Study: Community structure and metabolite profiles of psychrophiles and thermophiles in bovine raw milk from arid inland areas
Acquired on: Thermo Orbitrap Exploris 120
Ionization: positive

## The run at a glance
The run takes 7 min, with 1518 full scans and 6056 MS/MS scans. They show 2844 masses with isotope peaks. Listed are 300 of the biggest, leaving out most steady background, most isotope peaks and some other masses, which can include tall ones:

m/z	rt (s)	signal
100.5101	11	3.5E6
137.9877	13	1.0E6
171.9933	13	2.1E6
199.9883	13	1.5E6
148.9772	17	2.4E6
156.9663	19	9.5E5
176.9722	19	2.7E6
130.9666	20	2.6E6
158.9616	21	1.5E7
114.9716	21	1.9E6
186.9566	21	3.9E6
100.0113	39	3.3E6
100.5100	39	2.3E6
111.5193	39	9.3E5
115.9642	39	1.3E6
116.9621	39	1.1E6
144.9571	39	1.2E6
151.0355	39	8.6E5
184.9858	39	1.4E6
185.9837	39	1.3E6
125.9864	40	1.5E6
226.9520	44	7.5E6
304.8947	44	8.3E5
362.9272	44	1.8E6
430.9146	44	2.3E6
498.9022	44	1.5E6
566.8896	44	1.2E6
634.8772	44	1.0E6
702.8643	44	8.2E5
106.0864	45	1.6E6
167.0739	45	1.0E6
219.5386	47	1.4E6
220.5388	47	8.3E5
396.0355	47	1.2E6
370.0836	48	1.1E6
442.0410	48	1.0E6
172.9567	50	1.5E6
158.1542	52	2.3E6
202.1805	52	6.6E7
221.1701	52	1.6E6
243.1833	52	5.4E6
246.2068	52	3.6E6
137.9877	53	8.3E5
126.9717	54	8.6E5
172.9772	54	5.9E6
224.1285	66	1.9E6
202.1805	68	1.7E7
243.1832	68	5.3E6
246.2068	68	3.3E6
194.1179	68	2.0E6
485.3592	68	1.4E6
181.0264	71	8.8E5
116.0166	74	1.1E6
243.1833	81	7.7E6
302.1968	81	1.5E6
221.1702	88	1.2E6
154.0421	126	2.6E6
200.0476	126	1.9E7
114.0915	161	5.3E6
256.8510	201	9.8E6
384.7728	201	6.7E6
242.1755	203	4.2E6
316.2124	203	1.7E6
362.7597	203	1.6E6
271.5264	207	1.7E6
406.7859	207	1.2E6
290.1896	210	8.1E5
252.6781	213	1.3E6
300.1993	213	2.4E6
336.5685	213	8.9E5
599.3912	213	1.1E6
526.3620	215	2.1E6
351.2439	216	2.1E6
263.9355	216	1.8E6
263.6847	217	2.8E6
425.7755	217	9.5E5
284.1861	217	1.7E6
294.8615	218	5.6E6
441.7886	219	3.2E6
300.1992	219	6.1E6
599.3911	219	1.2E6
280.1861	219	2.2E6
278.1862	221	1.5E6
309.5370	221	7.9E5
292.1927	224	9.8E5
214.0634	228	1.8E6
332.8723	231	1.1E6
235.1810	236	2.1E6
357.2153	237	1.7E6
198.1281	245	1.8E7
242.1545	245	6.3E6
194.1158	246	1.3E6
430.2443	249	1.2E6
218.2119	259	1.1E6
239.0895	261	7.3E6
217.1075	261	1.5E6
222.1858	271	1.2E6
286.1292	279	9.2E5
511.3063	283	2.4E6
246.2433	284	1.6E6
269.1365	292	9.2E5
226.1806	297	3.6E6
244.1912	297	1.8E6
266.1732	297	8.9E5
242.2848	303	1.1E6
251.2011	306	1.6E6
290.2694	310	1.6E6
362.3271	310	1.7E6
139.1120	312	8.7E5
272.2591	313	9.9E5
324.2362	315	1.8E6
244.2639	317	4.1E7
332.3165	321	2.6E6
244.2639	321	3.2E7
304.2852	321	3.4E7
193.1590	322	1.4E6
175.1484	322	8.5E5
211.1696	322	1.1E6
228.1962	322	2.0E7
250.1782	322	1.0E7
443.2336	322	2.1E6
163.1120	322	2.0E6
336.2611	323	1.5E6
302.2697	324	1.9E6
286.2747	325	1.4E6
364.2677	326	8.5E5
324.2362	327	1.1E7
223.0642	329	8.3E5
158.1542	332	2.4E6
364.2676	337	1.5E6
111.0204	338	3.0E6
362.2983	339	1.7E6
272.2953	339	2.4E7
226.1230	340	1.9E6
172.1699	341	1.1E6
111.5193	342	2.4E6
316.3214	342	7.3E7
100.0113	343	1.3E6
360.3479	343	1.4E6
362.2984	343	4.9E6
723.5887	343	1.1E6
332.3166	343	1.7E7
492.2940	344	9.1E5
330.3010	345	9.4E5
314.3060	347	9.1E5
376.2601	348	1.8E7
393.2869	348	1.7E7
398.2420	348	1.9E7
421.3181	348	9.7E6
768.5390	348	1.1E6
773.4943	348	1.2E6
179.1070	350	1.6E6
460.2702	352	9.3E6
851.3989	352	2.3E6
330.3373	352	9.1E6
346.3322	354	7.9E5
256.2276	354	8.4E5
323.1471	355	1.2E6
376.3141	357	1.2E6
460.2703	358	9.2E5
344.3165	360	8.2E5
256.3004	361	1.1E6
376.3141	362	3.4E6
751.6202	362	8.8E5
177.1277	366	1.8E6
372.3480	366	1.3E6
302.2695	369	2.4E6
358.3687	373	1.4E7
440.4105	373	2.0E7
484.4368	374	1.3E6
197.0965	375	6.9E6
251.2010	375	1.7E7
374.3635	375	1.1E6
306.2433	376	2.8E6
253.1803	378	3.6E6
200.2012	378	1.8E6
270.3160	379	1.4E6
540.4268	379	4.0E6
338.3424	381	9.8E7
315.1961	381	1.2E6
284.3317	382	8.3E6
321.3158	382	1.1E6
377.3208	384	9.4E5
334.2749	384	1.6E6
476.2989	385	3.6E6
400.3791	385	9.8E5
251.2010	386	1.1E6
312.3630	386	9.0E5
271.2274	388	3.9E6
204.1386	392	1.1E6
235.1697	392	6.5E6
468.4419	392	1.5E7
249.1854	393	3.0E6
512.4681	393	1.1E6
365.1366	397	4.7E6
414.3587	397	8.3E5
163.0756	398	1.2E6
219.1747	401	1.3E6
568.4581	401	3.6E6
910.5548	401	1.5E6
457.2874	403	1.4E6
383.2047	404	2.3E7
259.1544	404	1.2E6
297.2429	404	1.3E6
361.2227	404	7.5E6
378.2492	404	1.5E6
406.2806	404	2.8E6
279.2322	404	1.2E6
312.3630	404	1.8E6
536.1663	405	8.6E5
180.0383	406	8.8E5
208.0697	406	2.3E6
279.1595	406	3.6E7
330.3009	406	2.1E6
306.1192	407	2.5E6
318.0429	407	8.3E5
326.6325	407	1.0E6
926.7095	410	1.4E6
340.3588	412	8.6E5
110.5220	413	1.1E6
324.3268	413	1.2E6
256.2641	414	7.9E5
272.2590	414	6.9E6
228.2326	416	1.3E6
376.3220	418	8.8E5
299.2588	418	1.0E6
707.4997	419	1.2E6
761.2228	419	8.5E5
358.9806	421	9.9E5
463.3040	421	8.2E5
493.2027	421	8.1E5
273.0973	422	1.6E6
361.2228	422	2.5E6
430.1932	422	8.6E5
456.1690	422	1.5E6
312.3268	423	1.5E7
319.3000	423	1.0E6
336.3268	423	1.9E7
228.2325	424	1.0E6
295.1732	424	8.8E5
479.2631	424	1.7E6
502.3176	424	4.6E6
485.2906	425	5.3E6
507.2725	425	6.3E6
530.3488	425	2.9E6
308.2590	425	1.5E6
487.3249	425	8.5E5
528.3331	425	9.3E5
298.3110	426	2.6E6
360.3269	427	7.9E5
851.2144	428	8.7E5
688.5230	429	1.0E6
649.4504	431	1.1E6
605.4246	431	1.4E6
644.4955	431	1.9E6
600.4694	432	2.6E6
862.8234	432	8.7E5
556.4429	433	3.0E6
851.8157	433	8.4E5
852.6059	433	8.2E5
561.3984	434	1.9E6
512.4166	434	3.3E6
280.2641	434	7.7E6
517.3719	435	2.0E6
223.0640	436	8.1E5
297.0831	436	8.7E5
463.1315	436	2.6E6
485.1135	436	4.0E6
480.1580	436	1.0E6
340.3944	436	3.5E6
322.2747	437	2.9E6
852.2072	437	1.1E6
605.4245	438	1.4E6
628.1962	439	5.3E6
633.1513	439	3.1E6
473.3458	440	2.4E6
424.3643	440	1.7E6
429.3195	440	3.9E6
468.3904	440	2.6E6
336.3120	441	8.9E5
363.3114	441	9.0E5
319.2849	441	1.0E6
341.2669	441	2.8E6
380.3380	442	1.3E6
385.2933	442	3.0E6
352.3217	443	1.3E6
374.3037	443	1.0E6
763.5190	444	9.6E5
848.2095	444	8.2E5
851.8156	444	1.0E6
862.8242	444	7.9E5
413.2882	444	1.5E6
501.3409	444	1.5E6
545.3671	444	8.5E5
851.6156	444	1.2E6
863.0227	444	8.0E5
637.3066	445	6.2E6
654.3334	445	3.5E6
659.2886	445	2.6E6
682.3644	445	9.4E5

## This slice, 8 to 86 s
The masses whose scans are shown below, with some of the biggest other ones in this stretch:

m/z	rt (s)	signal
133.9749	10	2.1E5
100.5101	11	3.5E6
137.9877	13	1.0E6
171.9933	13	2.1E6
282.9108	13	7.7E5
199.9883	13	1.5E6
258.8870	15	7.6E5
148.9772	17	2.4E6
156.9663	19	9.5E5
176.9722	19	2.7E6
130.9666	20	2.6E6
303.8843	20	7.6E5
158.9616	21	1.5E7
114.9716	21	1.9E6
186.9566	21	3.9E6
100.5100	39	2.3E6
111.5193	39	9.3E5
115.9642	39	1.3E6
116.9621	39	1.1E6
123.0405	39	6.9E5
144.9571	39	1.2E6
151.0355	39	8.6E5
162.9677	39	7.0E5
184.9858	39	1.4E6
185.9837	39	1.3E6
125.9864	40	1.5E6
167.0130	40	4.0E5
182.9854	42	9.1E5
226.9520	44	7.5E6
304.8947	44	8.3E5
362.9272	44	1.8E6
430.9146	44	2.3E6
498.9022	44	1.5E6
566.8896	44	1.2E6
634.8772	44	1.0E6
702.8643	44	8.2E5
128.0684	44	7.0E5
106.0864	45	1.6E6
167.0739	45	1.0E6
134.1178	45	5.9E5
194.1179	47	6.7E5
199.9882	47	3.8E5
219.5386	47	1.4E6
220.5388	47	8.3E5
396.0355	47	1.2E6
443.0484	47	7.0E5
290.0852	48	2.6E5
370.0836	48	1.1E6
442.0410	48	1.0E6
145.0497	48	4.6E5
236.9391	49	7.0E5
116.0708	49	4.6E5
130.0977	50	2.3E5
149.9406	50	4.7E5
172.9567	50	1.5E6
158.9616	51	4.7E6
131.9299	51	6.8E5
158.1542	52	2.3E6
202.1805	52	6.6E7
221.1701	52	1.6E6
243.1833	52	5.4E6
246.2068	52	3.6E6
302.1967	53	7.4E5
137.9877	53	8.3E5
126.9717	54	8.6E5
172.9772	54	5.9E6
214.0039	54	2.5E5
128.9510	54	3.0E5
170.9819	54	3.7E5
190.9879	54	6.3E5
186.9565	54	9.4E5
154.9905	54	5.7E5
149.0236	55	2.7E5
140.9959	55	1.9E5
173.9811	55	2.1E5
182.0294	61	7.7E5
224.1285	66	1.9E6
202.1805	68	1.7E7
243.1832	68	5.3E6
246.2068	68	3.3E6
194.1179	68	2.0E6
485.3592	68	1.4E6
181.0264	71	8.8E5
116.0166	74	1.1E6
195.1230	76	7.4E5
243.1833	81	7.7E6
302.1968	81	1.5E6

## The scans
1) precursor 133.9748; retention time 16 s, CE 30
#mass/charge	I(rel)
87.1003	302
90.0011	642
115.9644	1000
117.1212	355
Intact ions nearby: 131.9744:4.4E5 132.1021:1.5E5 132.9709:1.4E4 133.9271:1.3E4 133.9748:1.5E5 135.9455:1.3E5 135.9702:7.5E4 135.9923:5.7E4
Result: Likely inorganic or metal-containing ion. This scan alone may not settle the call. Estimated probability 0.78.

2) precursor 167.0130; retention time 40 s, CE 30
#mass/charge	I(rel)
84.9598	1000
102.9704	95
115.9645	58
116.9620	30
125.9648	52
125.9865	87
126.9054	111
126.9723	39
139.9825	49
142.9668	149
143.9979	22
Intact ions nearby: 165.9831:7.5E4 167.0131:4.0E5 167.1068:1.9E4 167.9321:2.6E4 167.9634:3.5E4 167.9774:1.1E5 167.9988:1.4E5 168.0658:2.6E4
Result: Likely inorganic or metal-containing ion. Estimated probability 0.80.

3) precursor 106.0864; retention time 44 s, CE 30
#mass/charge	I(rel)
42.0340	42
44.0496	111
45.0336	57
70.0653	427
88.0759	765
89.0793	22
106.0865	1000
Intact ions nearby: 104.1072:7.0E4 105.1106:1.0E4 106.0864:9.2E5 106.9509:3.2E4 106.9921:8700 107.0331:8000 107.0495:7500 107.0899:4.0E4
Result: Neutral formula C4H11NO2 ([M+H]+); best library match Diethanolamine, SMILES OCCNCCO. Isomers are not excluded. Compound class: Organic nitrogen compounds / Organonitrogen compounds.
Assigned peaks:
  42.0340 C2H4N+
  44.0496 C2H6N+
  45.0336 C2H5O+
  70.0653 C4H8N+
  88.0759 C4H10NO+
  106.0865 precursor

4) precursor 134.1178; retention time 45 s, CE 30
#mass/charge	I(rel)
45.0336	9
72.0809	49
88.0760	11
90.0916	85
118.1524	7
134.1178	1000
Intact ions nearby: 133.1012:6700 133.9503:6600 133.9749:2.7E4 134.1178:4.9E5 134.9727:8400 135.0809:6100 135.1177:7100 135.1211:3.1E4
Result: Composition C6H16NO2+; not identified further. Estimated probability 1.00. Class: Organonitrogen compounds.
Assigned peaks:
  45.0336 C2H5O+
  72.0809 C4H10N+
  88.0760 C4H10NO+
  90.0916 C4H12NO+
  134.1178 precursor
Candidates, with the chance of each:
  bis(2-hydroxyethyl)-dimethylazanium, C[N+](C)(CCO)CCO as [M]+ 0.46
  Ethyl diethanolamine, CCN(CCO)CCO as [M+H]+ 0.03
  none of these 0.51

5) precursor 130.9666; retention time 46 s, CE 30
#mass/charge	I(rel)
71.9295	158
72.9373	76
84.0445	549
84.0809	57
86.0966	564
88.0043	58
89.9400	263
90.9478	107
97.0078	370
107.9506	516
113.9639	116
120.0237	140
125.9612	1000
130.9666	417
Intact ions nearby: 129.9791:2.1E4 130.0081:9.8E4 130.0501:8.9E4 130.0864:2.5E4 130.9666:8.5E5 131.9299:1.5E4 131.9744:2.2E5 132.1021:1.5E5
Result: Likely iron adduct ion: FeC2H5NO2+. This scan alone may not settle the call. Estimated probability 0.95.

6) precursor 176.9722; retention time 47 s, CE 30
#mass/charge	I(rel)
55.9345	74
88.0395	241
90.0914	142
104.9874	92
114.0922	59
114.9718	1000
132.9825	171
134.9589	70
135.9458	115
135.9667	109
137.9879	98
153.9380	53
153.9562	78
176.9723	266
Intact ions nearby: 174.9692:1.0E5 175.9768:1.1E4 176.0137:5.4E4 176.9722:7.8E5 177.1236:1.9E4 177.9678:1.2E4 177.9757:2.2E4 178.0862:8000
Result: Likely inorganic or metal-containing ion. This scan alone may not settle the call. Estimated probability 0.78.

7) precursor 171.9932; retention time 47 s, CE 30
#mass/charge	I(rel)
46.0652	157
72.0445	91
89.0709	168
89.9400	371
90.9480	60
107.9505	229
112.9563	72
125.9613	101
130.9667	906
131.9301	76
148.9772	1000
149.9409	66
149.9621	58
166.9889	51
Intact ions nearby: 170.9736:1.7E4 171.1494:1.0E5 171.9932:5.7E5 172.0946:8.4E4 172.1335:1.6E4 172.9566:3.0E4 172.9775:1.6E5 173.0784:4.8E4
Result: Likely inorganic or metal-containing ion. Estimated probability 0.80.

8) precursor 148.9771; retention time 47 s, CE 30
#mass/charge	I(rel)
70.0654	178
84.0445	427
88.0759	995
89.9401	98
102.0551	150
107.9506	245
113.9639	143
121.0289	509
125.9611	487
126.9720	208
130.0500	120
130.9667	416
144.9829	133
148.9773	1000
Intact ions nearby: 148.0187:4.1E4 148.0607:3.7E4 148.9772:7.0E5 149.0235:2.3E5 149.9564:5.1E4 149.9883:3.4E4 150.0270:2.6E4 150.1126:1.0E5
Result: Likely inorganic or metal-containing ion. This scan alone may not settle the call. Estimated probability 0.78.

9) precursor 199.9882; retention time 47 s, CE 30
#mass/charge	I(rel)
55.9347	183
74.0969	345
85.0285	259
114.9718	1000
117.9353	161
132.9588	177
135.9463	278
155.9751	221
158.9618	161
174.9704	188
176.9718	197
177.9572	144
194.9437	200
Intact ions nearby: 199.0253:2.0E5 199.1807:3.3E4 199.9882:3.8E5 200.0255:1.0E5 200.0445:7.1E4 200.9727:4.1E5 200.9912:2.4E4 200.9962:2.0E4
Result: Likely inorganic or metal-containing ion. Estimated probability 0.80.

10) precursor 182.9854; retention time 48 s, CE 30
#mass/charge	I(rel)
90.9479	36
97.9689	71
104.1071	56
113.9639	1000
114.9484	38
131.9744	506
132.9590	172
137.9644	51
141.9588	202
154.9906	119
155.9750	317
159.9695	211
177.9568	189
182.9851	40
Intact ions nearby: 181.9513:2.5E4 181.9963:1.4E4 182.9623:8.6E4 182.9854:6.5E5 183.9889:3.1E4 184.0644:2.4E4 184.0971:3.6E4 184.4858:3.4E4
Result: Likely inorganic or metal-containing ion. Estimated probability 0.80.

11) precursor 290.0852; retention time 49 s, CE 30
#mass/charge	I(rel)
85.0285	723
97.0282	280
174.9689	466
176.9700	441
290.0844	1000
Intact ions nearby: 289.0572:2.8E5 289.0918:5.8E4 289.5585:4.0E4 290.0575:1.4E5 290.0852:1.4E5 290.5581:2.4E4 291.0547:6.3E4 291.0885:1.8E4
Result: Composition C9H17NNaO8+; not identified further. This ion alone may not settle the call. Estimated probability 0.95.
Assigned peaks:
  85.0285 C4H5O2+
  97.0282 C5H5O2+
  290.0844 precursor

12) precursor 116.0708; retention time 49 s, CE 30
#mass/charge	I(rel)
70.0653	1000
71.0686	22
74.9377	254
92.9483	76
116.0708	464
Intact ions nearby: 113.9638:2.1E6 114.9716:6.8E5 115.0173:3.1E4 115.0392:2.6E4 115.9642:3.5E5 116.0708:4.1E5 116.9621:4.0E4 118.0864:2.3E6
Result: Proline, O=C(O)C1CCCN1; C5H9NO2, [M+H]+. No standard was run. Estimated probability 0.95. Class: Carboxylic acids and derivatives.
Assigned peaks:
  70.0653 C4H8N+ pyrrolinium (proline/pyrrolidine immonium)
  116.0708 precursor
Candidates for C5H9NO2 [M+H]+, with the chance of each:
  Proline, O=C(O)C1CCCN1 0.95
  none of these 0.05

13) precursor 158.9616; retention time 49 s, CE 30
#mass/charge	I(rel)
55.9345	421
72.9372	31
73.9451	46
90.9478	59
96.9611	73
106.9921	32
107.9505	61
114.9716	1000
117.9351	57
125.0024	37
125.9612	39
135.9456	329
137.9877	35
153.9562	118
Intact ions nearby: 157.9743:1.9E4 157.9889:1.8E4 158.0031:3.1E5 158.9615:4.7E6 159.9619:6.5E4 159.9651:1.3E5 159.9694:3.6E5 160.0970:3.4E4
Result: Likely salt cluster ion. Estimated probability 0.80.

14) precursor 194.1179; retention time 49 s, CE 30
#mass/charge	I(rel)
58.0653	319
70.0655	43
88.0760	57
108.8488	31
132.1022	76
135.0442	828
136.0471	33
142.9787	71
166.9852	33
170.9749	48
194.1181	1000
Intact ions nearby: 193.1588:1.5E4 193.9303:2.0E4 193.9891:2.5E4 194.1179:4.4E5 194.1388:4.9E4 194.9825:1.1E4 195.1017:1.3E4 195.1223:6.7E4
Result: Tentatively (4-carboxyphenyl)methyl-trimethylazanium, C[N+](C)(C)Cc1ccc(C(=O)O)cc1 (C11H16NO2, [M]+). Estimated probability 0.55.
Assigned peaks:
  58.0653 C3H8N+
  70.0655 C4H8N+
  88.0760 C4H10NO+
  135.0442 C8H7O2+
  194.1181 precursor
Candidates for C11H16NO2 [M]+, with the chance of each:
  (4-carboxyphenyl)methyl-trimethylazanium, C[N+](C)(C)Cc1ccc(C(=O)O)cc1 0.55
  (3-carboxyphenyl)methyl-trimethylazanium, C[N+](C)(C)Cc1cccc(C(=O)O)c1 0.06
  none of these 0.39

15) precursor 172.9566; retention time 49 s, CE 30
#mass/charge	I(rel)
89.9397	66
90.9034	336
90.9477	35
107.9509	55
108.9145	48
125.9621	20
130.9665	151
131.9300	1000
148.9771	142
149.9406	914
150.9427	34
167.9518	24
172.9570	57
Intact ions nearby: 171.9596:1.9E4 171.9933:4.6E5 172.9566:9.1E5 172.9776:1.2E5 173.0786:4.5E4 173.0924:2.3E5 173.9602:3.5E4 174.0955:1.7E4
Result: Likely inorganic or metal-containing ion. Estimated probability 0.80.

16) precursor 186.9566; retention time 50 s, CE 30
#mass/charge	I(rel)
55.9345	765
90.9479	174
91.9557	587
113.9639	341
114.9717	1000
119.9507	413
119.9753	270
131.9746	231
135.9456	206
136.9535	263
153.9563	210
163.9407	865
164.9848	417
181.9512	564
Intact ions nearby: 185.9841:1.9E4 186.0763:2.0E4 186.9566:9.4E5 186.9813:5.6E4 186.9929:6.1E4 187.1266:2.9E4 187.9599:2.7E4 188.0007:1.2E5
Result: Likely inorganic or metal-containing ion. Estimated probability 0.80.

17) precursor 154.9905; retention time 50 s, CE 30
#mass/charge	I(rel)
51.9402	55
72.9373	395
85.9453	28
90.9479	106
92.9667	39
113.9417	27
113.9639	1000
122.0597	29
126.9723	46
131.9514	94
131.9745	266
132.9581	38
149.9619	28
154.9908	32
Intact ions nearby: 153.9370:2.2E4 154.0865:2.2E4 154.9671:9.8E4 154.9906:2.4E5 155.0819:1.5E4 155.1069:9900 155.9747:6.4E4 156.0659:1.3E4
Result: Likely inorganic or metal-containing ion. Estimated probability 0.80.

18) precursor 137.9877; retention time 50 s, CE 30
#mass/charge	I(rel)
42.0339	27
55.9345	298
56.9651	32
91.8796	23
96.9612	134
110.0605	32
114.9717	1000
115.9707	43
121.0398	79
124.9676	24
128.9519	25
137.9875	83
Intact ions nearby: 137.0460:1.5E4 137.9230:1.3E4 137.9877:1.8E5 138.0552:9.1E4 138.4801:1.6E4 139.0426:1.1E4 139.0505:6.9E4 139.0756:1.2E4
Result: Likely inorganic or metal-containing ion. Estimated probability 0.80.

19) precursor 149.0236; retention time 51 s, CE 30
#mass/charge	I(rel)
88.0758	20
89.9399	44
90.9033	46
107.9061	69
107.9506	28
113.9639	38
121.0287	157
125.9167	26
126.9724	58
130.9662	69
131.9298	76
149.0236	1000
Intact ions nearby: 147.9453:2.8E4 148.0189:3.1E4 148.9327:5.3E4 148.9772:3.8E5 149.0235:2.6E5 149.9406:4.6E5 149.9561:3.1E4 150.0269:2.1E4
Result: Ion formula probably C8H5O3+. May be an in-source fragment. The spectrum may be mixed.

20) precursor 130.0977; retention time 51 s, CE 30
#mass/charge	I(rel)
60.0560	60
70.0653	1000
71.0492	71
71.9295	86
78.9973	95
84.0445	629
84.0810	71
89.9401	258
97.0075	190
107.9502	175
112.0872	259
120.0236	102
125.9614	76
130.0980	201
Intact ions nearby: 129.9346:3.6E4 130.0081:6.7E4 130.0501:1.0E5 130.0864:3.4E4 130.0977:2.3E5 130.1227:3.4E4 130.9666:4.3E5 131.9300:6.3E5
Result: Composition C5H12N3O+; not identified further. Estimated probability 0.98.
Assigned peaks:
  70.0653 C4H8N+
  71.0492 C4H7O+
  84.0445 C4H6NO+
  112.0872 C5H10N3+
  130.0980 precursor
Candidates for C5H11N3O [M+H]+, with the chance of each:
  4-guanidinobutanal, N=C(N)NCCCC=O 0.24
  2-hydroxypyrrolidine-1-carboximidamide, N=C(N)N1CCCC1O 0.04
  none of these 0.72

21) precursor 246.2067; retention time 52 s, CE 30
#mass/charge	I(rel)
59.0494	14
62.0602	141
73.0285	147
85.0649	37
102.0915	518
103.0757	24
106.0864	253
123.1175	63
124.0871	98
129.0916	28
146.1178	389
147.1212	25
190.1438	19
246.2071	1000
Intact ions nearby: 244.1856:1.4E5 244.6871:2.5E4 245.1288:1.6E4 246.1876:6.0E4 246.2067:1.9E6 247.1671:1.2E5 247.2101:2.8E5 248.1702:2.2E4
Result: Ion C13H28NO3+, likely [M+H]+ of C13H27NO3; structure open. Estimated probability 0.96.
Assigned peaks:
  62.0602 C2H8NO+
  73.0285 C3H5O2+
  85.0649 C5H9O+
  102.0915 C5H12NO+
  103.0757 C5H11O2+
  106.0864 C4H12NO2+
  123.1175 C9H15+
  129.0916 C7H13O2+
  146.1178 C7H16NO2+
  246.2071 precursor
Candidates for C13H27NO3 [M+H]+, with the chance of each:
  CC1(C)CC(O)CC(C)(C)N1CCOCCO (in silico) 0.18
  CC1(C)CC(OCCO)CC(C)(C)N1CCO 0.05
  CC(C)(O)CON1C(C)(C)CC(O)CC1(C)C 0.03
  none of these 0.74

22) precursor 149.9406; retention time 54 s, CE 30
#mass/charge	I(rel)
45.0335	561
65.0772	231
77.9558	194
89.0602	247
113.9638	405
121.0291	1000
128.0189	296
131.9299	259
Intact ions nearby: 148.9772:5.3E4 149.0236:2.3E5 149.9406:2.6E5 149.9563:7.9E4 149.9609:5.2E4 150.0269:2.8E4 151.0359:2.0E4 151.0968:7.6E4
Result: Mass differences fit H2O to 131.9299, HCl to 113.9638. Formula: undetermined. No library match.

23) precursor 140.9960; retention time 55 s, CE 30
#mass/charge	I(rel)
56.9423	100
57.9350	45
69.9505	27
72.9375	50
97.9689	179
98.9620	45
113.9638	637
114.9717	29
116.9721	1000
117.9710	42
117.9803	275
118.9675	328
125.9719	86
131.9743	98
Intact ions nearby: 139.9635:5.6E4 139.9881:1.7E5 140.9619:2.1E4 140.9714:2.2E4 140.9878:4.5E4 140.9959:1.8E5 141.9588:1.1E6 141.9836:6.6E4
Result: Likely inorganic or metal-containing ion. Estimated probability 0.80.

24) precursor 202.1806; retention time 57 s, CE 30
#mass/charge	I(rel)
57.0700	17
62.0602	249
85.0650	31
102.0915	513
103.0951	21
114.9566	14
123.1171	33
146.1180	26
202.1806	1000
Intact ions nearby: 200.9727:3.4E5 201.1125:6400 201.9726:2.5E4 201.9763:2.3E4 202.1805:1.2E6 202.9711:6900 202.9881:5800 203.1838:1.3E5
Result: Likely 4-Hydroxy-1-(2-hydroxyethyl)-2,2,6,6-tetramethylpiperidine, CC1(C)CC(O)CC(C)(C)N1CCO (C11H23NO2, [M+H]+). Estimated probability 0.78. Class: Piperidines.
Assigned peaks:
  62.0602 C2H8NO+
  85.0650 C5H9O+
  102.0915 C5H12NO+
  123.1171 C9H15+
  146.1180 C7H16NO2+
  202.1806 precursor
Candidates for C11H23NO2 [M+H]+, with the chance of each:
  4-Hydroxy-1-(2-hydroxyethyl)-2,2,6,6-tetramethylpiperidine, CC1(C)CC(O)CC(C)(C)N1CCO 0.78
  1-(2-hydroxyethyl)-2,2,5,6-tetramethylpiperidin-4-ol, CC1C(O)CC(C)(C)N(CCO)C1C 0.04
  1-(2-hydroxyethyl)-2,2,5,5-tetramethylpiperidin-4-ol, CC1(C)CN(CCO)C(C)(C)CC1O 0.04
  none of these 0.14

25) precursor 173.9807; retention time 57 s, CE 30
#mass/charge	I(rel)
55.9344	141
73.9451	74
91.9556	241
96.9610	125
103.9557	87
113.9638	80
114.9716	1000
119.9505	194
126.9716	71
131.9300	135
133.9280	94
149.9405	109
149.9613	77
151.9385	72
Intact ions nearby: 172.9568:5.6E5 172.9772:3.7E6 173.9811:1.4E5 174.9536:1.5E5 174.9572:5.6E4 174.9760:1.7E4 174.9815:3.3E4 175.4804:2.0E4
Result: Likely inorganic or metal-containing ion. Estimated probability 0.80.

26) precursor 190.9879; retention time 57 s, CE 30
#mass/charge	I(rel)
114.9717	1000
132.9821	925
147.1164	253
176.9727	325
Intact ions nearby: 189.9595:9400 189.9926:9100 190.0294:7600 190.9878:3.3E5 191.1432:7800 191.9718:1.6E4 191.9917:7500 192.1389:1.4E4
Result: Likely inorganic or metal-containing ion. Estimated probability 0.80.

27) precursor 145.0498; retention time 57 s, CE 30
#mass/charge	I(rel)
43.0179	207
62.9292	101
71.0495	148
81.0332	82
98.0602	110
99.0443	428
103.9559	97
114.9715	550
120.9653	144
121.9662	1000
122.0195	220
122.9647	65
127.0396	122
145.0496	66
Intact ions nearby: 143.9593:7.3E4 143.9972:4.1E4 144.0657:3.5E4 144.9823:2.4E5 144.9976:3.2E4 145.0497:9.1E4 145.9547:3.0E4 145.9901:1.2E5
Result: Composition C6H9O4+; not identified further. Much of the strong signal is not assigned to this ion. The spectrum may be mixed.

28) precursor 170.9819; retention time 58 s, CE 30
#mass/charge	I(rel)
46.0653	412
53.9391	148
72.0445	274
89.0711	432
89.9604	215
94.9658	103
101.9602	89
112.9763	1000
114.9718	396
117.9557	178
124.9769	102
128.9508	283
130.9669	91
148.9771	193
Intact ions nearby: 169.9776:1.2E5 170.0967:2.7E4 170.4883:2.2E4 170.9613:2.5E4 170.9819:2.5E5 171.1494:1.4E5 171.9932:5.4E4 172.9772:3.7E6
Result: Likely inorganic or metal-containing ion. Estimated probability 0.80.

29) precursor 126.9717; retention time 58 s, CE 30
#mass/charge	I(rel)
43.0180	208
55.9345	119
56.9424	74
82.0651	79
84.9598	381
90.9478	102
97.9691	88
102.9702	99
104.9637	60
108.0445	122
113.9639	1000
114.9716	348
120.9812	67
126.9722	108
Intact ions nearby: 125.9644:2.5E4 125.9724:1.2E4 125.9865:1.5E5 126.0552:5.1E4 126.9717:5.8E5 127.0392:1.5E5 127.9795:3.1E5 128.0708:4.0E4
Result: Likely inorganic or metal-containing ion. Estimated probability 0.80.

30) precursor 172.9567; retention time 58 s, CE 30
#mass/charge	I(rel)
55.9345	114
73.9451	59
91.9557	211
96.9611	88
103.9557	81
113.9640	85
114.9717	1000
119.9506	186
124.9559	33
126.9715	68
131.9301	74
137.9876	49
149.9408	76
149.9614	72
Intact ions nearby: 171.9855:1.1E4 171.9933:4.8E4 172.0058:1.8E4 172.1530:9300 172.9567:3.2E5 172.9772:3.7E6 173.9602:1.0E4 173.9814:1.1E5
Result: Likely inorganic or metal-containing ion. Estimated probability 0.80. The spectrum may be mixed.

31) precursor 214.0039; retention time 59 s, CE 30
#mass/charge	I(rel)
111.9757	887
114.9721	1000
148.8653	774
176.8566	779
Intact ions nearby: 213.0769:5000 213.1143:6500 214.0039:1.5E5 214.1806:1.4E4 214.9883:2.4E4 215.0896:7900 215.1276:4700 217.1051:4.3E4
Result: Likely inorganic or metal-containing ion. Estimated probability 0.65.

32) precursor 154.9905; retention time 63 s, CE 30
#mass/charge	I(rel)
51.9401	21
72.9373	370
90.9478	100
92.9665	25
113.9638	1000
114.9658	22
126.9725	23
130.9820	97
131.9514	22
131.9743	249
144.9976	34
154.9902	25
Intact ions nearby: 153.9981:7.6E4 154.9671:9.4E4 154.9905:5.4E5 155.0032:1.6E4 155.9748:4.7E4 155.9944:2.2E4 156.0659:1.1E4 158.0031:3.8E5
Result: Likely inorganic or metal-containing ion. Estimated probability 0.80.

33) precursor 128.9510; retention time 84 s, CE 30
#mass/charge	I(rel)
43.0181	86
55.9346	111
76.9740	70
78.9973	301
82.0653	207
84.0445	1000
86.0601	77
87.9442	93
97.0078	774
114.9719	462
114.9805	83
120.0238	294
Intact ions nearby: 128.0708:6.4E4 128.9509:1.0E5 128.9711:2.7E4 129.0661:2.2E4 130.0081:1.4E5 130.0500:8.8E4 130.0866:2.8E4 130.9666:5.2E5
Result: Ion formula probably C2H3Cl2O2+. The call may need more than this one scan. Much of the strong signal is not assigned to this ion.

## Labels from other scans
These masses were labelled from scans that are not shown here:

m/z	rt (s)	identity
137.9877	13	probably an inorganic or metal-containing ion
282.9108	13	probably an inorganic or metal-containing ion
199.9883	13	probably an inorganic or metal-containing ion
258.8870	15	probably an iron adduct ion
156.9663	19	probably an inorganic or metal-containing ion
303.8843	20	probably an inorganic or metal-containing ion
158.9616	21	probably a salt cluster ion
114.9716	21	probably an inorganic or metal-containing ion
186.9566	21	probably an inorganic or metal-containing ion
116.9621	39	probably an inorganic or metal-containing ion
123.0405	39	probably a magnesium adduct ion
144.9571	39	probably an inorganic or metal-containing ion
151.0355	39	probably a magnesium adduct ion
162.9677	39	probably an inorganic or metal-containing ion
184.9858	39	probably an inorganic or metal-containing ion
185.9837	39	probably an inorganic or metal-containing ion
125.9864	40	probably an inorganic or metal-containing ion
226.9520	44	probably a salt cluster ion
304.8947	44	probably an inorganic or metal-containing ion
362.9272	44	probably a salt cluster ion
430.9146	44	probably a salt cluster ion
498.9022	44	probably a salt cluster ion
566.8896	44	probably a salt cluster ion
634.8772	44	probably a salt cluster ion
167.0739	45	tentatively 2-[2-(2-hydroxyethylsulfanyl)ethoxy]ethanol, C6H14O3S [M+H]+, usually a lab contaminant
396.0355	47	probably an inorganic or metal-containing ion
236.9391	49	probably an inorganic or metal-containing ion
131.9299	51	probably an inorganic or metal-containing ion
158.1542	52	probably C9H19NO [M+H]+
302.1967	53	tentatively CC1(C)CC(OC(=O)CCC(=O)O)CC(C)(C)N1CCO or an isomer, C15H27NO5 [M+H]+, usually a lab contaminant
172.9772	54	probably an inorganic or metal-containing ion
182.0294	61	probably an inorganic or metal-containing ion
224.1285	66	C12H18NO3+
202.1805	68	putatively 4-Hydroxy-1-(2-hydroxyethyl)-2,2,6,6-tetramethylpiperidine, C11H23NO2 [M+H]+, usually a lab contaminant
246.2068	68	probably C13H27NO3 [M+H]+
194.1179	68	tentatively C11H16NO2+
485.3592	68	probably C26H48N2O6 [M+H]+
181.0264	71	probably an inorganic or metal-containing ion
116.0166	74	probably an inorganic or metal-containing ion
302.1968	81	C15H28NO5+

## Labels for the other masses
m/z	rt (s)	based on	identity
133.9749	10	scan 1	probably an inorganic or metal-containing ion
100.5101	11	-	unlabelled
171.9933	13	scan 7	probably an inorganic or metal-containing ion
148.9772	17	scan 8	probably an inorganic or metal-containing ion
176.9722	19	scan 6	probably an inorganic or metal-containing ion
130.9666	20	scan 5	probably an iron adduct ion
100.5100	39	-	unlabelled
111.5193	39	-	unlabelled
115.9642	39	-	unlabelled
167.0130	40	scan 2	probably an inorganic or metal-containing ion
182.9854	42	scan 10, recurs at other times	probably an inorganic or metal-containing ion (perhaps background, or a peak's tail)
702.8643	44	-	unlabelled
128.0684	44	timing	probably [M+Na]+ of the molecule that gives 106.0864 (putatively Diethanolamine), usually a lab contaminant
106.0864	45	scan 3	putatively Diethanolamine, C4H11NO2 [M+H]+, usually a lab contaminant
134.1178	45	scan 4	C6H16NO2+
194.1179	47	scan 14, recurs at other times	tentatively (4-carboxyphenyl)methyl-trimethylazanium, C11H16NO2 [M]+, usually a lab contaminant (perhaps background, or a peak's tail)
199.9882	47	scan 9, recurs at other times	probably an inorganic or metal-containing ion (perhaps background, or a peak's tail)
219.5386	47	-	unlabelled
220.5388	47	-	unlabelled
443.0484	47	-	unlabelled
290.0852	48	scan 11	probably C9H17NNaO8+
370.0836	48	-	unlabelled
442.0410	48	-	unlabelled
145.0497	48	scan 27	probably C6H9O4+ (the spectrum may be mixed)
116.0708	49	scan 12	Proline, C5H9NO2 [M+H]+
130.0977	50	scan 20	C5H12N3O+
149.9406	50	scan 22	unlabelled
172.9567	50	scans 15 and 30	probably an inorganic or metal-containing ion
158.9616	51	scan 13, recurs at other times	probably a salt cluster ion (perhaps background, or a peak's tail)
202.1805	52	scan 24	likely 4-Hydroxy-1-(2-hydroxyethyl)-2,2,6,6-tetramethylpiperidine, C11H23NO2 [M+H]+, usually a lab contaminant
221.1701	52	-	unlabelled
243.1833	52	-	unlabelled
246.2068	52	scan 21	probably C13H27NO3 [M+H]+
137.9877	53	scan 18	probably an inorganic or metal-containing ion
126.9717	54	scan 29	probably an inorganic or metal-containing ion
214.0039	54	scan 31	probably an inorganic or metal-containing ion
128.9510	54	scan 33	tentatively C2H3Cl2O2+ (the spectrum may be mixed)
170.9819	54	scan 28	probably an inorganic or metal-containing ion
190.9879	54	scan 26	probably an inorganic or metal-containing ion
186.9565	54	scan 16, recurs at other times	probably an inorganic or metal-containing ion (perhaps background, or a peak's tail)
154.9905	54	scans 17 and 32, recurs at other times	probably an inorganic or metal-containing ion (perhaps background, or a peak's tail)
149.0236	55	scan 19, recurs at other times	tentatively C8H5O3+ (the spectrum may be mixed) (perhaps background, or a peak's tail)
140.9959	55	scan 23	probably an inorganic or metal-containing ion
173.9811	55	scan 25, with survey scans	probably an isotope peak of 172.9772
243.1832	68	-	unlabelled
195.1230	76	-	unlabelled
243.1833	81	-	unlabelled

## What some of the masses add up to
- At 45 s, 2 masses probably come from one molecule, putatively Diethanolamine (C4H11NO2), usually a lab contaminant: 106.0864 [M+H]+ and 128.0684 [M+Na]+.